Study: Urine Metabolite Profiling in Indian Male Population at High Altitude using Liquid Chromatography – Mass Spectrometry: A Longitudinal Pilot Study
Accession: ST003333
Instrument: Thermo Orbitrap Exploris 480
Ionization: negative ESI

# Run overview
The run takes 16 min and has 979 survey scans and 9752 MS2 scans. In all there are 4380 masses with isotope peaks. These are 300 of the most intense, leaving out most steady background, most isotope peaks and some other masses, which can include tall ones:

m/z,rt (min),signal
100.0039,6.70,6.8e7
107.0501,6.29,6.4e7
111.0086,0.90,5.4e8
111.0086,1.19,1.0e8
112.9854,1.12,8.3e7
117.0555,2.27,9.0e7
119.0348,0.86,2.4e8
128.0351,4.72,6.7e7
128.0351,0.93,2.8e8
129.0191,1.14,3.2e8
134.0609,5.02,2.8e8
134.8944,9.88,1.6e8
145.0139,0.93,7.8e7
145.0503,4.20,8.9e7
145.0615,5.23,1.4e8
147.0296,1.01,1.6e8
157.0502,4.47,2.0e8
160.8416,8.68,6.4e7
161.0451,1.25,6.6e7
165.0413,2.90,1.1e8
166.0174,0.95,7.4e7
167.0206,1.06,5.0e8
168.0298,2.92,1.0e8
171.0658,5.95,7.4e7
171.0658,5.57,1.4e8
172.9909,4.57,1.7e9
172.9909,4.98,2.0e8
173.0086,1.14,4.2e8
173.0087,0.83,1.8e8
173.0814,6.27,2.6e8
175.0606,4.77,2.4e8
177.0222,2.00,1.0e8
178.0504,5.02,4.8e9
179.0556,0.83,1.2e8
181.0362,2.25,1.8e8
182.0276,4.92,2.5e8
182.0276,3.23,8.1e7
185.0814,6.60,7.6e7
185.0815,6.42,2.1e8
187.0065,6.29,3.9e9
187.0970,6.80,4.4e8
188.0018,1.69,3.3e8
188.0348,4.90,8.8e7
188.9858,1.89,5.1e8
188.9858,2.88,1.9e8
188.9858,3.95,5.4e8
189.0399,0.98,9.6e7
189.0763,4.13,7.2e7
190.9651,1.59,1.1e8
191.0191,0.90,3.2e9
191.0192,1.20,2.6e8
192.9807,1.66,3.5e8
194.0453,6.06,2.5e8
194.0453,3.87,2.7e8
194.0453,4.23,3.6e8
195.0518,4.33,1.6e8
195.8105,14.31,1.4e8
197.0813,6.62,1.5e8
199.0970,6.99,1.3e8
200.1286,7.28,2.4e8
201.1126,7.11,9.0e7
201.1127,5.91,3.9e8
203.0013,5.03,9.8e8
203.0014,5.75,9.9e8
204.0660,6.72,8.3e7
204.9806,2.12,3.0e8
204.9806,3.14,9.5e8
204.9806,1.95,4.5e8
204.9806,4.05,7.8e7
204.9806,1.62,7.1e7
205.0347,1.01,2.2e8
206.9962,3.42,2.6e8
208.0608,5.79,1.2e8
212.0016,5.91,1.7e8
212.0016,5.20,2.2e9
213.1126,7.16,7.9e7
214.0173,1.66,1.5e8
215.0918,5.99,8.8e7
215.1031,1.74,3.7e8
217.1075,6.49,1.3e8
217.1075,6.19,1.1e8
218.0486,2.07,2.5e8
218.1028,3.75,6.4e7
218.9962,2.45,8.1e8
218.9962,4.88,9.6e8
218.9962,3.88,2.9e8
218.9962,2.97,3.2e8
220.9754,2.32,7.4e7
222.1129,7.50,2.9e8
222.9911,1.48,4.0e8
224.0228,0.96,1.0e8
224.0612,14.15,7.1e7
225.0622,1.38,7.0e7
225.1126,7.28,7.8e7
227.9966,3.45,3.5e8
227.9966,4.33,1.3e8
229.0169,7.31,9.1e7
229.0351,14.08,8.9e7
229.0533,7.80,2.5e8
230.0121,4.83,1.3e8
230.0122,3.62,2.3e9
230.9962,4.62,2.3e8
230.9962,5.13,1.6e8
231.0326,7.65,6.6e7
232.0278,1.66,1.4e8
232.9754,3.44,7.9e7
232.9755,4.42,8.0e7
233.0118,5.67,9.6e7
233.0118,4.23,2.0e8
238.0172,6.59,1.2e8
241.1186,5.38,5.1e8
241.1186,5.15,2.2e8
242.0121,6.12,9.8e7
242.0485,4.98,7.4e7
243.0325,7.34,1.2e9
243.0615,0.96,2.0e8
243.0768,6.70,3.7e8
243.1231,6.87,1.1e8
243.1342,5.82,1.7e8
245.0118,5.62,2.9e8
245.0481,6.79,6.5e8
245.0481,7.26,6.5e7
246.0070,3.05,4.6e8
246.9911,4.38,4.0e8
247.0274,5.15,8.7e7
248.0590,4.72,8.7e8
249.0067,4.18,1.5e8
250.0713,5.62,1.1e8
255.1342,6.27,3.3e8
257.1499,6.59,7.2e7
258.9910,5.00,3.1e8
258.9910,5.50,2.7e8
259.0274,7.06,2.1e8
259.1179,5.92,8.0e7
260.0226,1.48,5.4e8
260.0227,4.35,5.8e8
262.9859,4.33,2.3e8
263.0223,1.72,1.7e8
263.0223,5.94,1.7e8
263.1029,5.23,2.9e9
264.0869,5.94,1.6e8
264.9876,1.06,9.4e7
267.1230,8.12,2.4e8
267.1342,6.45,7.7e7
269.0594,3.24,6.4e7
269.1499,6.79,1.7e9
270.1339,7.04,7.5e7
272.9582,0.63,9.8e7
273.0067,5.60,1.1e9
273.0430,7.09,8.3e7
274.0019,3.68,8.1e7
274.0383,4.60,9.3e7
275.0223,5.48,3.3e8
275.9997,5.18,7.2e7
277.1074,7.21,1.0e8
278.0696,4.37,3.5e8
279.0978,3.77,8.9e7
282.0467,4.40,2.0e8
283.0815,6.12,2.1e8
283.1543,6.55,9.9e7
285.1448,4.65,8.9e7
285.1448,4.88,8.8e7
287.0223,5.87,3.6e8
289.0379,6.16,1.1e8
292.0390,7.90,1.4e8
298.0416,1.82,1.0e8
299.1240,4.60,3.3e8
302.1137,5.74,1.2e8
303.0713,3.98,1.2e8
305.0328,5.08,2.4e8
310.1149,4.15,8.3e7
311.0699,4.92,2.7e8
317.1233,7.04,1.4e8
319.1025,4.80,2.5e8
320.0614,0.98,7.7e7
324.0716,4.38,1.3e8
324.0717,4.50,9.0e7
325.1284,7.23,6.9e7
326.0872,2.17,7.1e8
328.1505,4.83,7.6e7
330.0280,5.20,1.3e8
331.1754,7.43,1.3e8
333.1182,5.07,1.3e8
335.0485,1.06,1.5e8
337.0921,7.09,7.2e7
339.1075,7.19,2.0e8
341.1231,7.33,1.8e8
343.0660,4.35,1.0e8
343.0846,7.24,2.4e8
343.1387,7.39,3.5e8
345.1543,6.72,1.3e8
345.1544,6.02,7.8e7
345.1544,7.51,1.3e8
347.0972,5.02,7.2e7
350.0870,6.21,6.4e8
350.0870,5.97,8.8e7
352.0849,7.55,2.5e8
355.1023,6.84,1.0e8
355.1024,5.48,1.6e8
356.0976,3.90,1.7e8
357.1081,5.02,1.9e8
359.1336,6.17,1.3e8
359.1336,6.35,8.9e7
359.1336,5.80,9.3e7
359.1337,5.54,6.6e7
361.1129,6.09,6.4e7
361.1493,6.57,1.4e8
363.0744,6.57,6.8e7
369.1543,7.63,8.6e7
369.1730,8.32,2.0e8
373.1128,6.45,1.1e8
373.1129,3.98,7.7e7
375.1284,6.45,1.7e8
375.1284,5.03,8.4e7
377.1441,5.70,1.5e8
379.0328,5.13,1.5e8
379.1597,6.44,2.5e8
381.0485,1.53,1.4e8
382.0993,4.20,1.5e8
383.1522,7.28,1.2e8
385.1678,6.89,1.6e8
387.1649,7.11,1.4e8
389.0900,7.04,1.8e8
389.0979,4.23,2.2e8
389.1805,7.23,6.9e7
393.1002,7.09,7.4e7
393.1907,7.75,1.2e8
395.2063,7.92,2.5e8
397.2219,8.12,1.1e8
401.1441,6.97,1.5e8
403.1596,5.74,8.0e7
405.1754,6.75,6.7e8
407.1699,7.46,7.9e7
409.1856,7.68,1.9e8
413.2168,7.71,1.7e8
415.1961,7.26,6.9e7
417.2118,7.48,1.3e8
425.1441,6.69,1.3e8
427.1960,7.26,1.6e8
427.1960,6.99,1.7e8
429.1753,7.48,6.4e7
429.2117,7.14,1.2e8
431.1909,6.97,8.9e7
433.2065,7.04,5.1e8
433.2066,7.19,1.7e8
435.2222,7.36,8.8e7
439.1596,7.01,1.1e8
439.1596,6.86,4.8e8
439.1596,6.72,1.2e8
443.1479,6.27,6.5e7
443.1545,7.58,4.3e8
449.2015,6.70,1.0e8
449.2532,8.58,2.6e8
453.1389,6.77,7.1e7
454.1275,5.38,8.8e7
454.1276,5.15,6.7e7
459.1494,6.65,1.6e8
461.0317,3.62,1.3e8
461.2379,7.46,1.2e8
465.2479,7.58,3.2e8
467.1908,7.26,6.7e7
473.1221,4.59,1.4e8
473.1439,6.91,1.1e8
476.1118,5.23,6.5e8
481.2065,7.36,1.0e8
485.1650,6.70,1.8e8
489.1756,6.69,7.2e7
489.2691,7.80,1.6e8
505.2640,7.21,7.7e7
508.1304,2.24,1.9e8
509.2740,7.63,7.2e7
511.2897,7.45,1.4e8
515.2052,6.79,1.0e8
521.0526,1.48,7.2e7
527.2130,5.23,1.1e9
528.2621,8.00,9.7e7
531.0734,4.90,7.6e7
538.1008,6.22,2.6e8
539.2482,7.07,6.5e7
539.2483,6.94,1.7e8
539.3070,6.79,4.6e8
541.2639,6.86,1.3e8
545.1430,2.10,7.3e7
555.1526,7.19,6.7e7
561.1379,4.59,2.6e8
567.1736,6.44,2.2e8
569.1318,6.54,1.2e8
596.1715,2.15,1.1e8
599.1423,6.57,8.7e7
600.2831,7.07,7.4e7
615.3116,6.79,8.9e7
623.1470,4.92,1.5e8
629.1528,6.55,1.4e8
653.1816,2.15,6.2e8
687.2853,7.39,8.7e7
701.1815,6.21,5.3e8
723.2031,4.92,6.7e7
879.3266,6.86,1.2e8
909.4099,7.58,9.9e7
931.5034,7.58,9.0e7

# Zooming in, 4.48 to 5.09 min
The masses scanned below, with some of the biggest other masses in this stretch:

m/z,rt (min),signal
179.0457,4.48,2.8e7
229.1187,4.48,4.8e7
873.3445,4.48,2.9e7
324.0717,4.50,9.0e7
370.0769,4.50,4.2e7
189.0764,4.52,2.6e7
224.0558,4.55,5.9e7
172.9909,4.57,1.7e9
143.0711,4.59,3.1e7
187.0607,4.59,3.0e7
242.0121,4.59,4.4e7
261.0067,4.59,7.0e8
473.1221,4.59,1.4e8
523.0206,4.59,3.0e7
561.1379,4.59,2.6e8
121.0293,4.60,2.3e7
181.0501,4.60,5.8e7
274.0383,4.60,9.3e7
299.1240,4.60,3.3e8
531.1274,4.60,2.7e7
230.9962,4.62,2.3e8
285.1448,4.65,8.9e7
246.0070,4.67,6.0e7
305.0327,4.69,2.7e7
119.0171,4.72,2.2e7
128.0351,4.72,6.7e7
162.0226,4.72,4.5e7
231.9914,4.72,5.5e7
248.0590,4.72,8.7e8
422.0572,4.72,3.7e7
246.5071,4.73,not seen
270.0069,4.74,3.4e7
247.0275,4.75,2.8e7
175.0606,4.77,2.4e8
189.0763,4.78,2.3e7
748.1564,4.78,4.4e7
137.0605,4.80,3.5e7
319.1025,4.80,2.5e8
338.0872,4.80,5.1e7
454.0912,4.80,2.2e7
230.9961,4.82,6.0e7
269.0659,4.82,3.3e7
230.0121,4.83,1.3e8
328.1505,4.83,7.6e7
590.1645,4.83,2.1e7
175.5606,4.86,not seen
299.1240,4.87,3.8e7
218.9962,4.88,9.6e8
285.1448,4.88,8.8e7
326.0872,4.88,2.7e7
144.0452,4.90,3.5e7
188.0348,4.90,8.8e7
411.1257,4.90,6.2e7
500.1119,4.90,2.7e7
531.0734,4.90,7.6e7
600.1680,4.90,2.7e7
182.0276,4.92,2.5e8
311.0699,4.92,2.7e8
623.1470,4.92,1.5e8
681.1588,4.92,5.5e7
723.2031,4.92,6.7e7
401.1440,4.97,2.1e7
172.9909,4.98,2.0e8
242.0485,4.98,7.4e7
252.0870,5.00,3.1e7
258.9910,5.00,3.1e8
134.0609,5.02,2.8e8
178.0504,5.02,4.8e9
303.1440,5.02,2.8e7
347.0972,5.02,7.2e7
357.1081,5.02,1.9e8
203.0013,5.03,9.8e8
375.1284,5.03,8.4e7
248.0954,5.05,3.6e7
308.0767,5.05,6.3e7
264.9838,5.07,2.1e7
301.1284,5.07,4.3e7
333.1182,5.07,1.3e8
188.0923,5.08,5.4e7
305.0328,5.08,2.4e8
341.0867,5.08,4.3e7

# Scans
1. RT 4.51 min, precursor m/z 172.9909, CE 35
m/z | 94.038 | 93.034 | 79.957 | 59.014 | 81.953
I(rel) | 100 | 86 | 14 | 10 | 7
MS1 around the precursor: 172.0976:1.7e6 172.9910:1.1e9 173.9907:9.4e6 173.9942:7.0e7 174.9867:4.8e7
Ion formula C6H5O4S-; adduct and structure open. Confidence 1.00.
Peak assignments:
  93.034 = C6H5O- (SO3 lost)
  59.014 = C2H3O2-

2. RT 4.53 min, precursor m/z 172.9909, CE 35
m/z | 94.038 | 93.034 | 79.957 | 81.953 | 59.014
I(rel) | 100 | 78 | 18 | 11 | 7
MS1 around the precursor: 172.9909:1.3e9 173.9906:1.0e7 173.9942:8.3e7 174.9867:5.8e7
Ion formula C6H5O4S-; adduct and structure open. Much of the strong signal is not assigned to this ion.

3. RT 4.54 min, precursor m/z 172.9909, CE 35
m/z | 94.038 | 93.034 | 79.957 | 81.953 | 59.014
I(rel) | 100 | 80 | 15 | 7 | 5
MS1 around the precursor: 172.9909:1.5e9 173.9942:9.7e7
Ion formula C6H5O4S-; adduct and structure open. Much of the strong signal is not assigned to this ion.

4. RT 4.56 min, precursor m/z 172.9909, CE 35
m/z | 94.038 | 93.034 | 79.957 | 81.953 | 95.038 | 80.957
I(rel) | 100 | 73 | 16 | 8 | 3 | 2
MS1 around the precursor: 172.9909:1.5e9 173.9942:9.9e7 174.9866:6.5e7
Ion formula C6H5O4S-; adduct and structure open. Much of the strong signal is not assigned to this ion.

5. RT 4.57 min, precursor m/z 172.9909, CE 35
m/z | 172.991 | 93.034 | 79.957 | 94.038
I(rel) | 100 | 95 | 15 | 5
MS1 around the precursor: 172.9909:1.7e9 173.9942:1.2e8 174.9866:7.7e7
Best structure, with high confidence: Phenylsulfate, O=S(=O)(O)Oc1ccccc1 (C6H6O4S, [M-H]-). Confidence 0.94. Likely class: Organic sulfuric acids and derivatives.
Peak assignments:
  172.991 = C6H5O4S- precursor
  93.034 = C6H5O- (*Oc1ccccc1)
Candidates for C6H6O4S [M-H]-, with the chance of each:
  Phenylsulfate, O=S(=O)(O)Oc1ccccc1 (94%)
  other (6%)

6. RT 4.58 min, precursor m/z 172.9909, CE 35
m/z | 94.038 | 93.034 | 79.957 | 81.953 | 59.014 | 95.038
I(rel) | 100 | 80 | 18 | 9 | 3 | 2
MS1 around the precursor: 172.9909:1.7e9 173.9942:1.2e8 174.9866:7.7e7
Ion formula C6H5O4S-; adduct and structure open. Much of the strong signal is not assigned to this ion.

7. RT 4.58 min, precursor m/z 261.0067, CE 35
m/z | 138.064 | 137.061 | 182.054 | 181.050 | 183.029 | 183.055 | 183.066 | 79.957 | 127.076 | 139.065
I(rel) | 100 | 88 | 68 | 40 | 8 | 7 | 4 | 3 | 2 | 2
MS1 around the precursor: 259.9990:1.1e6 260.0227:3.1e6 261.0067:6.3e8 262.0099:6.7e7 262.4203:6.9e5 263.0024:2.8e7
Ion formula C9H9O7S-; adduct and structure open. Much of the strong signal is not assigned to this ion.

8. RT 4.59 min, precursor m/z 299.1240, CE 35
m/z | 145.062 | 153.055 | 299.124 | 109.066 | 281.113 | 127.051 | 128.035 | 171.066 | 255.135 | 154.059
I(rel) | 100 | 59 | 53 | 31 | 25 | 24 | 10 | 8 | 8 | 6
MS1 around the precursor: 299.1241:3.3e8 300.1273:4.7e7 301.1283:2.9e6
Ion formula C13H19N2O6-; adduct and structure open. Confidence 1.00.
Peak assignments:
  299.124 = C13H19N2O6- precursor
  281.113 = C13H17N2O5- (H2O lost)
  255.135 = C12H19N2O4- (CO2 lost)
  171.066 = C8H11O4-
  153.055 = C8H9O3-
  145.062 = C5H9N2O3-
  128.035 = C5H6NO3-
  127.051 = C5H7N2O2-
  109.066 = C7H9O-

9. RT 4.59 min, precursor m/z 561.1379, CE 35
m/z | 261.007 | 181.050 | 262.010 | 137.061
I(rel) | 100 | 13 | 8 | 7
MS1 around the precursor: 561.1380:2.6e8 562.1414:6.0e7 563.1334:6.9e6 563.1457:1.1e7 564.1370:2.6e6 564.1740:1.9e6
Fragments with one fitting formula: 137.061 C8H9O2-. Tentative formulas, best first: C22H29N2O13S- 0.17.

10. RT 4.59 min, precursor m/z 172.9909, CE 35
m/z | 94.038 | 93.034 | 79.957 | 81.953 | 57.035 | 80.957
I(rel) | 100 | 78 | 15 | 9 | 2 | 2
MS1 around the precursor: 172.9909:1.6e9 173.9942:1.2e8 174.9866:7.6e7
Ion formula C6H5O4S-; adduct and structure open. Much of the strong signal is not assigned to this ion.

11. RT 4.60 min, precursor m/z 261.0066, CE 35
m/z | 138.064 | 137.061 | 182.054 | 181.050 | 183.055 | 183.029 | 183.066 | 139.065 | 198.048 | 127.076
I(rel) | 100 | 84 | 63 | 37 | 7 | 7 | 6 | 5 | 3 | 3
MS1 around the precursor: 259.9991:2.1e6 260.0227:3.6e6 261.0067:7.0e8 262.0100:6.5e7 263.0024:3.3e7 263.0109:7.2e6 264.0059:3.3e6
Ion formula C9H9O7S-; adduct and structure open. Much of the strong signal is not assigned to this ion.

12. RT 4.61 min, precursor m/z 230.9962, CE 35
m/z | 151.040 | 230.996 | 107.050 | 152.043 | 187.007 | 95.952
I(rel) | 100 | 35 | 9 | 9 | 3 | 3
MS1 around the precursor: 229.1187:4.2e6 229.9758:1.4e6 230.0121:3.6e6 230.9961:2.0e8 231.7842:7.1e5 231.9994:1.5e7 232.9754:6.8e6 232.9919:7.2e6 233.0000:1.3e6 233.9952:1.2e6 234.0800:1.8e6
C8H7O6S-; most likely C8H8O6S as [M-H]-. No structure assigned. Confidence 0.99.
Peak assignments:
  230.996 = C8H7O6S- precursor
  151.040 = C8H7O3- (SO3 lost)
  107.050 = C7H7O-
Candidates for C8H8O6S [M-H]-, with the chance of each:
  2-[4-(sulfooxy)phenyl]acetic acid, O=C(O)Cc1ccc(OS(=O)(=O)O)cc1 (35%)
  3-Hydroxyphenylaceitic acid sulfate, O=C(O)Cc1cccc(OS(=O)(=O)O)c1 (4%)
  other (61%)

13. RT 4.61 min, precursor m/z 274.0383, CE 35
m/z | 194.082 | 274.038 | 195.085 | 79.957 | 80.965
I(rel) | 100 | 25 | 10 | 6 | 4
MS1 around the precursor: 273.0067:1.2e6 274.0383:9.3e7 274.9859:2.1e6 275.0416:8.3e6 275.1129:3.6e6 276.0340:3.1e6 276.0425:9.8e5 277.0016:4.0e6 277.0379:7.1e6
C10H12NO6S-; most likely C10H13NO6S as [M-H]-. No structure assigned. Confidence 0.99.
Peak assignments:
  274.038 = C10H12NO6S- precursor
  194.082 = C10H12NO3- (SO3 lost)
  80.965 = HO3S-

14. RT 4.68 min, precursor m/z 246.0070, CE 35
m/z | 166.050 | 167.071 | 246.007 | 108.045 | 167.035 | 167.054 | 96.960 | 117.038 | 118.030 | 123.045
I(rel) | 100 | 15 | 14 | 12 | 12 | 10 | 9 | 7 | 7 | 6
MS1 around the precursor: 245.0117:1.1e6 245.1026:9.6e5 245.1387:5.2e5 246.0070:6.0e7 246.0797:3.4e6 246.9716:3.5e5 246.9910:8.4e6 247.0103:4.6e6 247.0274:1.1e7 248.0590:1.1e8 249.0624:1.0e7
C8H8NO6S-; most likely C8H9NO6S as [M-H]-. No structure assigned. Confidence 0.99. Likely class: Organic sulfuric acids and derivatives.
Peak assignments:
  246.007 = C8H8NO6S- precursor
  167.035 = C8H7O4- (HNO2S lost)
  166.050 = C8H8NO3- (SO3 lost)
  123.045 = C7H7O2-
  118.030 = C7H4NO-
  108.045 = C6H6NO-
  96.960 = HO4S-
Candidates for C8H9NO6S [M-H]-, with the chance of each:
  HHPAA sulfate, O=C(CO)Nc1ccccc1OS(=O)(=O)O (62%)
  other (38%)

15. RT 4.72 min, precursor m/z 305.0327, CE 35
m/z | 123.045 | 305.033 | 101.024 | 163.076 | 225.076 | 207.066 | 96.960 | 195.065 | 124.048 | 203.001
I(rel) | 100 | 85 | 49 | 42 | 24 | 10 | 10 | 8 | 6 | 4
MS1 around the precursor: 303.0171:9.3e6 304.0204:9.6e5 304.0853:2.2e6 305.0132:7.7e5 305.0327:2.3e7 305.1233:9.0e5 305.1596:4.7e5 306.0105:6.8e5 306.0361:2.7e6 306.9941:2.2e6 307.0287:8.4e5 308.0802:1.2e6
C11H13O8S-; most likely C11H14O8S as [M-H]-. No structure assigned. Confidence 0.96. Likely class: Fatty Acyls.
Peak assignments:
  305.033 = C11H13O8S- precursor
  225.076 = C11H13O5- (SO3 lost)
  207.066 = C11H11O4- (H2O4S lost)
  203.001 = C7H7O5S-
  195.065 = C10H11O4-
  163.076 = C10H11O2-
  123.045 = C7H7O2-
  101.024 = C4H5O3-
  96.960 = HO4S-
Candidates for C11H14O8S [M-H]-, with the chance of each:
  4-Hydroxy-5-(3',4'-dihydroxyphenyl)-valeric acid 4'-sulfate, O=C(O)CCC(O)Cc1ccc(OS(=O)(=O)O)c(O)c1 (9%)
  4-hydroxy-5-(4-hydroxy-3-sulfooxyphenyl)pentanoic acid, O=C(O)CCC(O)Cc1ccc(O)c(OS(=O)(=O)O)c1 (7%)
  other (84%)

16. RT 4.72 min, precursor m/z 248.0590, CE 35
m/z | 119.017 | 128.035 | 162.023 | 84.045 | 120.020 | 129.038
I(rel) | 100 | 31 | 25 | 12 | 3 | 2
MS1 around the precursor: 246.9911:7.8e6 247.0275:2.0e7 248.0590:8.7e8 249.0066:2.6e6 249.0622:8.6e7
Ion formula C9H14NO5S-; adduct and structure open. Confidence 1.00.
Peak assignments:
  162.023 = C5H8NO3S- (C4H6O2 lost)
  128.035 = C5H6NO3-
  119.017 = C4H7O2S-
  84.045 = C4H6NO-

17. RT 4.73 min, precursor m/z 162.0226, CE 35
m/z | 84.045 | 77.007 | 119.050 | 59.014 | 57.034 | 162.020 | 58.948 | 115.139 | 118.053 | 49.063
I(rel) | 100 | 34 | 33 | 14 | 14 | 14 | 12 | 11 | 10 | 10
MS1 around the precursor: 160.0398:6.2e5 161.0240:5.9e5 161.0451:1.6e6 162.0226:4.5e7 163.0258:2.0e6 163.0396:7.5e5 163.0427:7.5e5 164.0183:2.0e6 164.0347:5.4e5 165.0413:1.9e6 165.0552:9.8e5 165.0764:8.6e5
Comes out with scan 16, which has this ion among its fragments, so it may be a piece broken off in the ion source. Going by this scan only: Likely N-acetyl-l-cysteine, CC(=O)NC(CS)C(=O)O (C5H9NO3S, [M-H]-). Confidence 0.83.
Peak assignments:
  84.045 = C4H6NO- (CH2O2S lost)
  77.007 = C2H5OS- (C3H3NO2 lost)
  59.014 = C2H3O2- acetate or sugar cross-ring ion
  57.034 = C3H5O-
Candidates for C5H9NO3S [M-H]-, with the chance of each:
  N-acetyl-l-cysteine, CC(=O)NC(CS)C(=O)O (83%)
  other (17%)

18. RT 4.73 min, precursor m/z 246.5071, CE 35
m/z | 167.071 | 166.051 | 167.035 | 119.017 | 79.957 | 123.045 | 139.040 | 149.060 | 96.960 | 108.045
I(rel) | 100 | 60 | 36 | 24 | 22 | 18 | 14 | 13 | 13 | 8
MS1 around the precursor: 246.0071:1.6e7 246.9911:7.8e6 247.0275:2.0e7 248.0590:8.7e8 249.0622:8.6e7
No confident match or formula.

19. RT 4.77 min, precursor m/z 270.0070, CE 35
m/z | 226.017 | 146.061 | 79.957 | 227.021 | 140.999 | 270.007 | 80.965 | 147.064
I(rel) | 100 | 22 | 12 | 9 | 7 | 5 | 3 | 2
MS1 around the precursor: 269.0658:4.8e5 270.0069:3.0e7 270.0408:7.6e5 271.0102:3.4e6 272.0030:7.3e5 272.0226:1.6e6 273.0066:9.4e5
C10H8NO6S-; most likely C10H9NO6S as [M-H]-. No structure assigned. Confidence 1.00.
Peak assignments:
  270.007 = C10H8NO6S- precursor
  226.017 = C9H8NO4S- (CO2 lost)
  146.061 = C9H8NO-
Candidates for C10H9NO6S [M-H]-, with the chance of each:
  O=C(O)Cc1c[nH]c2ccc(OS(=O)(=O)O)cc12 (11%)
  other (89%)

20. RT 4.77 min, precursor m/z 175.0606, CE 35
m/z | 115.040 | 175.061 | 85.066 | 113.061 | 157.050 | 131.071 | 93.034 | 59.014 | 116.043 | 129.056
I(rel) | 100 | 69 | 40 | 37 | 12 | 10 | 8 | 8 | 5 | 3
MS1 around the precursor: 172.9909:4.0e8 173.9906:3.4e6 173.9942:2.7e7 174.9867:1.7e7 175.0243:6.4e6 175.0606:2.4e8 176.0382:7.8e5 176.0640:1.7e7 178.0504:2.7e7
Neutral formula C7H12O5 ([M-H]-); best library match 2-Isopropylmalic acid, SMILES CC(C)C(O)(CC(=O)O)C(=O)O.
Peak assignments:
  175.061 = C7H11O5- precursor
  157.050 = C7H9O4- (H2O lost)
  131.071 = C6H11O3- (CO2 lost)
  129.056 = C6H9O3- (CH2O2 lost)
  115.040 = C5H7O3- (*C(O)(C(=O)O)C(C)C)
  113.061 = C6H9O2- (CH2O3 lost)
  85.066 = C5H9O- (C2H2O4 lost)
  59.014 = C2H3O2- acetate or sugar cross-ring ion

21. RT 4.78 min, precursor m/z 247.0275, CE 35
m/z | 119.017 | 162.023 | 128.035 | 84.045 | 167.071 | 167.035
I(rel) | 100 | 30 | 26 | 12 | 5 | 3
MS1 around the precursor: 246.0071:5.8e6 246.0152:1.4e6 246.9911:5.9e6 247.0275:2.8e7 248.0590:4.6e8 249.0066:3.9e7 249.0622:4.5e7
C9H11O6S-; most likely C9H12O6S as [M-H]-. No structure assigned. Confidence 0.73.
Peak assignments:
  167.071 = C9H11O3- (SO3 lost)
  119.017 = C4H7O2S-

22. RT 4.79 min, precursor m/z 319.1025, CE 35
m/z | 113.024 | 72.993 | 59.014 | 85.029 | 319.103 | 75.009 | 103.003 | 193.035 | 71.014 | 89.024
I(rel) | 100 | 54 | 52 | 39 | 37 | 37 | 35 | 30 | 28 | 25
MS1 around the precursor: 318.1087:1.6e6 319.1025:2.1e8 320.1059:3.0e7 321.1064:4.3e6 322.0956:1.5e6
C13H19O9-; most likely C13H20O9 as [M-H]-. No structure assigned. Confidence 0.99.
Peak assignments:
  319.103 = C13H19O9- precursor
  193.035 = C6H9O7-
  113.024 = C5H5O3-
  103.003 = C3H3O4-
  89.024 = C3H5O3-
  85.029 = C4H5O2-
  75.009 = C2H3O3-
  72.993 = C2HO3-
  71.014 = C3H3O2-
  59.014 = C2H3O2-

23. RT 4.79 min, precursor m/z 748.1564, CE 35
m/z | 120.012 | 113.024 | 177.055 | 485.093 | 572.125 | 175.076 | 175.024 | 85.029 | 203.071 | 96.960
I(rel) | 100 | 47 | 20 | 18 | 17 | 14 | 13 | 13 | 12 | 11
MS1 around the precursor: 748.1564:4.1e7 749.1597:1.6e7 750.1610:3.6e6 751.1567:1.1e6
Losses from the precursor: C6H8O6 to 572.125. Fragments with one fitting formula: 113.024 C5H5O3-, 85.029 C4H5O2-. Possible markers: 113.024 (hexuronic acid or hexose fragment). Tentative formulas, best first: C30H38NO17S2- 0.12.

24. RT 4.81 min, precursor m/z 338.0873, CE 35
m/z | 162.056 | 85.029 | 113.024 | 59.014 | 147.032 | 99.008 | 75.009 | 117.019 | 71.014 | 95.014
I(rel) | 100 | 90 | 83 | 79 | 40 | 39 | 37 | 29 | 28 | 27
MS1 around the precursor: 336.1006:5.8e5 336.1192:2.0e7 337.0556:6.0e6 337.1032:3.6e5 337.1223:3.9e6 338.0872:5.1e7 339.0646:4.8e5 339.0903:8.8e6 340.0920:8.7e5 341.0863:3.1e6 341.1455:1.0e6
C15H16NO8-; most likely C15H17NO8 as [M-H]-. No structure assigned. Confidence 0.99. Likely class: Organooxygen compounds.
Peak assignments:
  162.056 = C9H8NO2-
  147.032 = C8H5NO2-•
  117.019 = C4H5O4-
  113.024 = C5H5O3-
  99.008 = C4H3O3-
  95.014 = C5H3O2-
  85.029 = C4H5O2-
  75.009 = C2H3O3-
  71.014 = C3H3O2-
  59.014 = C2H3O2-

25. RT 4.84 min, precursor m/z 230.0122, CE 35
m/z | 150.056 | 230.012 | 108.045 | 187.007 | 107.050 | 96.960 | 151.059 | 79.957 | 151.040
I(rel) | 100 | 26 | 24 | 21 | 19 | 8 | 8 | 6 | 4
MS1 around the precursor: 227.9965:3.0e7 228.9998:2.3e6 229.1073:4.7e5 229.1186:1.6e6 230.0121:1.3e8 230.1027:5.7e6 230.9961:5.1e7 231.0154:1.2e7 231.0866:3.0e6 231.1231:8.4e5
C8H8NO5S-; most likely C8H9NO5S as [M-H]-. No structure assigned. Confidence 0.99.
Peak assignments:
  230.012 = C8H8NO5S- precursor
  187.007 = C7H7O4S- (HNCO lost)
  151.040 = C8H7O3- (HNO2S lost)
  150.056 = C8H8NO2- (SO3 lost)
  108.045 = C6H6NO-
  107.050 = C7H7O-
  96.960 = HO4S-
Candidates for C8H9NO5S [M-H]-, with the chance of each:
  (3-acetamidophenyl) hydrogen sulfate, CC(=O)Nc1cccc(OS(=O)(=O)O)c1 (10%)
  Captan SO3, O=C1N=C(OS(=O)(=O)O)C2CC=CCC12 (6%)
  NC(=O)Cc1cccc(OS(=O)(=O)O)c1 (in silico) (5%)
  other (79%)

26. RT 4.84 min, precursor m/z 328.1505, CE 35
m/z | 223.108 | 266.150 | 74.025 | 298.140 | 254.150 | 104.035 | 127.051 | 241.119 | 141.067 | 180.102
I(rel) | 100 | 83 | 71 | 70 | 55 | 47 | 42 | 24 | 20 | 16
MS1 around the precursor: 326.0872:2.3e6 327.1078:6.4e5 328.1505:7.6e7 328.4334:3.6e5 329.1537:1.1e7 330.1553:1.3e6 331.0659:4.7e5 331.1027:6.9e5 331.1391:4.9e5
C14H22N3O6-; most likely C14H23N3O6 as [M-H]-. No structure assigned. Confidence 1.00.
Peak assignments:
  298.140 = C13H20N3O5- (CH2O lost)
  266.150 = C13H20N3O3- (CH2O3 lost)
  254.150 = C12H20N3O3- (C2H2O3 lost)
  241.119 = C11H17N2O4- (C3H5NO2 lost)
  223.108 = C11H15N2O3-
  180.102 = C10H14NO2-
  141.067 = C6H9N2O2-
  127.051 = C5H7N2O2-
  104.035 = C3H6NO3-
  74.025 = C2H4NO2-

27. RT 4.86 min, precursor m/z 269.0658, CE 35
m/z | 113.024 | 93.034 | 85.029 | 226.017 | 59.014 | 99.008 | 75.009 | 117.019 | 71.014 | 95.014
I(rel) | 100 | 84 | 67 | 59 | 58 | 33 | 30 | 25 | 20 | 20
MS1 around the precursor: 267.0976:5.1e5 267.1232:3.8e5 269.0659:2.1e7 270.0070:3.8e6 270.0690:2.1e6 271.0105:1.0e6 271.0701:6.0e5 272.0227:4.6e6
C12H14O7, seen as [M-H]-. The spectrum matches Phenyl glucuronide, O=C(O)C1OC(Oc2ccccc2)C(O)C(O)C1O (MSI level 2). No standard was run, so an isomer is possible.
Peak assignments:
  117.019 = C4H5O4-
  113.024 = C5H5O3-
  99.008 = C4H3O3-
  95.014 = C5H3O2-
  93.034 = C6H5O-
  85.029 = C4H5O2-
  75.009 = C2H3O3-
  71.014 = C3H3O2-
  59.014 = C2H3O2-

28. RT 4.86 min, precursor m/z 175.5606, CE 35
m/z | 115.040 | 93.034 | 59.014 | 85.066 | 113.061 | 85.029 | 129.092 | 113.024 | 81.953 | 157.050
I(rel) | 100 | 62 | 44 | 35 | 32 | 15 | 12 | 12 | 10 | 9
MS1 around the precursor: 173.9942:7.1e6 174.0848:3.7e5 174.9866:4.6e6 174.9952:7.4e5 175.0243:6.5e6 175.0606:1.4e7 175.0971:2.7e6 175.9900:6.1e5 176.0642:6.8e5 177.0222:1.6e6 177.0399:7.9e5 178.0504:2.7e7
No annotation.

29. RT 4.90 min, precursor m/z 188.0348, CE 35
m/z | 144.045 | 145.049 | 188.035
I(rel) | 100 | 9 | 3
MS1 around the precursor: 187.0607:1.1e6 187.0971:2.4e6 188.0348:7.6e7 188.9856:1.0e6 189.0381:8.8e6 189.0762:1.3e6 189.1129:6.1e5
C10H6NO3-; most likely C10H7NO3 as [M-H]-. No structure assigned. Confidence 0.99.
Peak assignments:
  188.035 = C10H6NO3- precursor
  144.045 = C9H6NO- (CO2 lost)
Candidates for C10H7NO3 [M-H]-, with the chance of each:
  Kynurenic acid, O=C(O)c1cc(=O)c2ccccc2[nH]1 (36%)
  4-oxo-1H-quinoline-3-carboxylic acid, O=C(O)c1cnc2ccccc2c1O (4%)
  other (60%)

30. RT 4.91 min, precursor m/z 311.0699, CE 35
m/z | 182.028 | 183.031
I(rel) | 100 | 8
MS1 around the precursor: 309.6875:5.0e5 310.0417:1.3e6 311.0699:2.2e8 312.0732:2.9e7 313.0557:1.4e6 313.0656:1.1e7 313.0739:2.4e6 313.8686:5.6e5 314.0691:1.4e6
Tentatively Acetaminophen mercapturate, CC(=O)Nc1ccc(O)c(SCC(NC(C)=O)C(=O)O)c1 (C13H16N2O5S, [M-H]-). Confidence 0.54. Likely class: Carboxylic acids and derivatives.
Peak assignments:
  182.028 = C8H8NO2S-
Candidates for C13H16N2O5S [M-H]-, with the chance of each:
  Acetaminophen mercapturate, CC(=O)Nc1ccc(O)c(SCC(NC(C)=O)C(=O)O)c1 (54%)
  other (46%)

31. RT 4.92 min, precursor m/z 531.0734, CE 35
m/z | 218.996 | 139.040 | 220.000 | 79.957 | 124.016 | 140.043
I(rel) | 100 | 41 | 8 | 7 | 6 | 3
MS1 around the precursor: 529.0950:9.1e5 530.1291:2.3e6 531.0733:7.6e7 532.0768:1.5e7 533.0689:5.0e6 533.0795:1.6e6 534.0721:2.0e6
Fragments with one fitting formula: 139.040 C7H7O3-. Tentative formulas, best first: C20H23N2O11S2- 0.26.

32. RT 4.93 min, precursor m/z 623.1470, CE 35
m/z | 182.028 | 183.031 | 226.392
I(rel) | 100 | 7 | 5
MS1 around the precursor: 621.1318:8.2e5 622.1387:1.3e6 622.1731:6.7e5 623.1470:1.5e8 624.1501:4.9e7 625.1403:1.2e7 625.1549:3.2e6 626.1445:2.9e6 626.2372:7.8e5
Elutes with scan 30, and together they fit one molecule, C13H16N2O5S, as [M-H]- there and [2M-H]- here. Tentatively Acetaminophen mercapturate, CC(=O)Nc1ccc(O)c(SCC(NC(C)=O)C(=O)O)c1 (C13H16N2O5S, [2M-H]-). Confidence 0.65. Likely class: Carboxylic acids and derivatives. This ion alone may not settle the call.
Peak assignments:
  182.028 = C8H8NO2S-

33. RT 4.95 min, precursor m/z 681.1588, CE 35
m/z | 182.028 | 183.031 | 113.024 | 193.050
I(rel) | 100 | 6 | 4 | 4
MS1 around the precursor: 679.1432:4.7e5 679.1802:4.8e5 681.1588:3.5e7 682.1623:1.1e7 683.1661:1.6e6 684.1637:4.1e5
Tentative formulas, best first: C39H26FN4O5S- 0.15.

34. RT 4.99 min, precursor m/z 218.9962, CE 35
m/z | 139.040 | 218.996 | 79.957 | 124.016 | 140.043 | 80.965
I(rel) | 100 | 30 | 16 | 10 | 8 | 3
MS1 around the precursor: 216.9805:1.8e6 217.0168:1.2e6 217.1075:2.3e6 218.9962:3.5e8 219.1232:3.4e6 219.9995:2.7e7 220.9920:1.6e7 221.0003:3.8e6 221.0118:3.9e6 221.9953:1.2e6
Ion formula C7H7O6S-; adduct and structure open. Confidence 1.00.
Peak assignments:
  218.996 = C7H7O6S- precursor
  139.040 = C7H7O3- (SO3 lost)
  124.016 = C6H4O3-•

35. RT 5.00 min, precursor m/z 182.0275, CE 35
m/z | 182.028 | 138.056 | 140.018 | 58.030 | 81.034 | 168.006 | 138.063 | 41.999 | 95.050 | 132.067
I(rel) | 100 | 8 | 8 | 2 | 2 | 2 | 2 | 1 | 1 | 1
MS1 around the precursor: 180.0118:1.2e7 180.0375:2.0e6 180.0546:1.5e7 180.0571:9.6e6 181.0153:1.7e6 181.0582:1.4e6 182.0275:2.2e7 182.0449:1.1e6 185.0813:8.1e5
Elutes with scan 30, whose fragments include this mass, so it may be a piece formed before the scan. From this scan alone: Ion formula C8H8NO2S-; adduct and structure open. Possibly formed in the source. Confidence 0.96.
Peak assignments:
  182.028 = C8H8NO2S- precursor
  140.018 = C6H6NOS- (C2H2O lost)
  138.056 = C7H8NO2- (CS lost)
  95.050 = C6H7O- (C2HNOS lost)
  81.034 = C5H5O-
  58.030 = C2H4NO-
  41.999 = CNO-

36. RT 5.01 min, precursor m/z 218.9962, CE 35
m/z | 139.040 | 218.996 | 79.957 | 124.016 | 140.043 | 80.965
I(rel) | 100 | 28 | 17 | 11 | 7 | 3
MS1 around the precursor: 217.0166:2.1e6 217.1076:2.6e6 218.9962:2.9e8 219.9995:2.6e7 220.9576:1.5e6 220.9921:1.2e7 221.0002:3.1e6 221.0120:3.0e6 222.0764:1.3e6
Ion formula C7H7O6S-; adduct and structure open. Confidence 1.00. Likely class: Organic sulfuric acids and derivatives.
Peak assignments:
  218.996 = C7H7O6S- precursor
  139.040 = C7H7O3- (SO3 lost)
  124.016 = C6H4O3-•

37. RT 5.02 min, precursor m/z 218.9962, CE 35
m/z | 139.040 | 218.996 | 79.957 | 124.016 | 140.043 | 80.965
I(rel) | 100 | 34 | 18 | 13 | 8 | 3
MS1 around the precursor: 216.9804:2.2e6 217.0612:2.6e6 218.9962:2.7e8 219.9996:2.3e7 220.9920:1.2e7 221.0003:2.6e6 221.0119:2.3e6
Ion formula C7H7O6S-; adduct and structure open. Confidence 1.00.
Peak assignments:
  218.996 = C7H7O6S- precursor
  139.040 = C7H7O3- (SO3 lost)
  124.016 = C6H4O3-•

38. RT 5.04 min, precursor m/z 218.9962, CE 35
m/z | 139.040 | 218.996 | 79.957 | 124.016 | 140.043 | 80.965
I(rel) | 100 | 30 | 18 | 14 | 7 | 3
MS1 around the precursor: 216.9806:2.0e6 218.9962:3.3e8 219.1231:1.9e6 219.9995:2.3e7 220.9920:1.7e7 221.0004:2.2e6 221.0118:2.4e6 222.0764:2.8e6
Ion formula C7H7O6S-; adduct and structure open. Confidence 1.00.
Peak assignments:
  218.996 = C7H7O6S- precursor
  139.040 = C7H7O3- (SO3 lost)
  124.016 = C6H4O3-•

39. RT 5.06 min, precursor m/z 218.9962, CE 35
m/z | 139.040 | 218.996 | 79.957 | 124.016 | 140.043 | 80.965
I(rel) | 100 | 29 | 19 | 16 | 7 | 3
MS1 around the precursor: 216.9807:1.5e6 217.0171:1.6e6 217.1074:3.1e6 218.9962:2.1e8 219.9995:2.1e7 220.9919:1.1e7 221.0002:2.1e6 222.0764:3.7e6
Ion formula C7H7O6S-; adduct and structure open. Confidence 1.00.
Peak assignments:
  218.996 = C7H7O6S- precursor
  139.040 = C7H7O3- (SO3 lost)
  124.016 = C6H4O3-•

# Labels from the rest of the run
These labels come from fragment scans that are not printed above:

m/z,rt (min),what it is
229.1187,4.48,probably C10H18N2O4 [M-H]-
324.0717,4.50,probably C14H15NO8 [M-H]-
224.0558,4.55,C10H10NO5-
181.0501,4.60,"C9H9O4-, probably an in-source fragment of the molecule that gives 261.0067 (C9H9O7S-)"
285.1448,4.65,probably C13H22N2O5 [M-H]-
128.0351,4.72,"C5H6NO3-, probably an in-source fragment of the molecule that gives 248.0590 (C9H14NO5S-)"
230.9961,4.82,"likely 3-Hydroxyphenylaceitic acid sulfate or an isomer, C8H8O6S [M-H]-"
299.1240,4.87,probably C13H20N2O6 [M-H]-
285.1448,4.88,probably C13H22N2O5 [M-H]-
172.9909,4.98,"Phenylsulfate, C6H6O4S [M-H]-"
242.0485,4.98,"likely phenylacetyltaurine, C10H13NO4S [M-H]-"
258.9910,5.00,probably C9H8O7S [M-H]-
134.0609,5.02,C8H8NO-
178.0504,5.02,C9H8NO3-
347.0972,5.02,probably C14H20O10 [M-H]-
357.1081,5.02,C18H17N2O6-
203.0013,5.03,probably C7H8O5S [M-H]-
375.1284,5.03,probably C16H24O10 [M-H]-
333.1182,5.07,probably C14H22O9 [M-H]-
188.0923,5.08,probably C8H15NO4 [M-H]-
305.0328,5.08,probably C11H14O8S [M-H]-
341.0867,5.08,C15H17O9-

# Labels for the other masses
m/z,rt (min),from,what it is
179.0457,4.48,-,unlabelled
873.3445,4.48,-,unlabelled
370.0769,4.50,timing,probably [M+HCOO]- of the molecule that gives 324.0717 (C14H15NO8)
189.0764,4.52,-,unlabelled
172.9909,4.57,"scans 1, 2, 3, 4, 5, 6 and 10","Phenylsulfate, C6H6O4S [M-H]-"
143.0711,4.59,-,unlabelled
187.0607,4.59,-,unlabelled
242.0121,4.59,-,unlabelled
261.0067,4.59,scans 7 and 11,probably C9H9O7S- (the spectrum may be mixed)
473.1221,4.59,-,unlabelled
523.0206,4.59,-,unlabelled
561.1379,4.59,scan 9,unlabelled
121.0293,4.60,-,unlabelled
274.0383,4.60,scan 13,probably C10H13NO6S [M-H]-
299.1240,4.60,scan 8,C13H19N2O6-
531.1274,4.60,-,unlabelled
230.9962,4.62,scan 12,probably C8H8O6S [M-H]-
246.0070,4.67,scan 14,probably C8H9NO6S [M-H]-
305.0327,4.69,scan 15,probably C11H14O8S [M-H]-
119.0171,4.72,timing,probably an in-source fragment of the molecule that gives 247.0275 (C9H12O6S)
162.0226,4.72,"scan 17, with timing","likely N-acetyl-l-cysteine, C5H9NO3S [M-H]-, though it may just be an in-source fragment of the molecule that gives 248.0590 (C9H14NO5S-)"
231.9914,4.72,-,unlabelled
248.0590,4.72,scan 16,C9H14NO5S-
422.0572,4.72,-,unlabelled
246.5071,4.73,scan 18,unlabelled
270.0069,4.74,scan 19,probably C10H9NO6S [M-H]-
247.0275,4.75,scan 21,probably C9H12O6S [M-H]-
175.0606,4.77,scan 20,"putatively 2-Isopropylmalic acid, C7H12O5 [M-H]-"
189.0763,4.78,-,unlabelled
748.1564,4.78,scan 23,unlabelled
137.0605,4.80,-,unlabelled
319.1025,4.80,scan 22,probably C13H20O9 [M-H]-
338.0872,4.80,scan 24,probably C15H17NO8 [M-H]-
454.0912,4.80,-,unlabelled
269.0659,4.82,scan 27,"putatively Phenyl glucuronide or an isomer, C12H14O7 [M-H]-"
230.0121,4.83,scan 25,probably C8H9NO5S [M-H]-
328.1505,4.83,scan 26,probably C14H23N3O6 [M-H]-
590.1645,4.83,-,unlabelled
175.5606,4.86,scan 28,unlabelled
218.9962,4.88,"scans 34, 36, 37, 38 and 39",C7H7O6S-
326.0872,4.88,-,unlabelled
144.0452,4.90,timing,probably an in-source fragment of the molecule that gives 188.0348 (C10H7NO3)
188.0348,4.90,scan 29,probably C10H7NO3 [M-H]-
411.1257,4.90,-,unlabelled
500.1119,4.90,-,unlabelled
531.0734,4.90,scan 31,unlabelled
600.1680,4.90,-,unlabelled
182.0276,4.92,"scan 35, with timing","C8H8NO2S-, probably an in-source fragment of the molecule that gives 311.0699 (tentatively Acetaminophen mercapturate)"
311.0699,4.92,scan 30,"tentatively Acetaminophen mercapturate, C13H16N2O5S [M-H]-"
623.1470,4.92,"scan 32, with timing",probably [2M-H]- of the molecule that gives 311.0699 (tentatively Acetaminophen mercapturate)
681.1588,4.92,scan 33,unlabelled
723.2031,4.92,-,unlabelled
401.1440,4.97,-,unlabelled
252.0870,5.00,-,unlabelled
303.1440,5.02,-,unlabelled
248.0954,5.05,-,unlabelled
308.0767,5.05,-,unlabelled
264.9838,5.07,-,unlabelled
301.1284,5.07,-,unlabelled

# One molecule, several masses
- At 4.50 min, 2 masses probably come from one molecule, C14H15NO8: 324.0717 [M-H]- and 370.0769 [M+HCOO]-.
- At 4.75 min, 2 masses probably come from one molecule, C9H12O6S: 247.0275 [M-H]- and 119.0171 fragment.
- At 4.90 min, 2 masses probably come from one molecule, C10H7NO3: 188.0348 [M-H]- and 144.0452 fragment.
- At 4.92 min, 3 masses probably come from one molecule, tentatively Acetaminophen mercapturate (C13H16N2O5S): 311.0699 [M-H]-, 623.1470 [2M-H]- and 182.0276 fragment.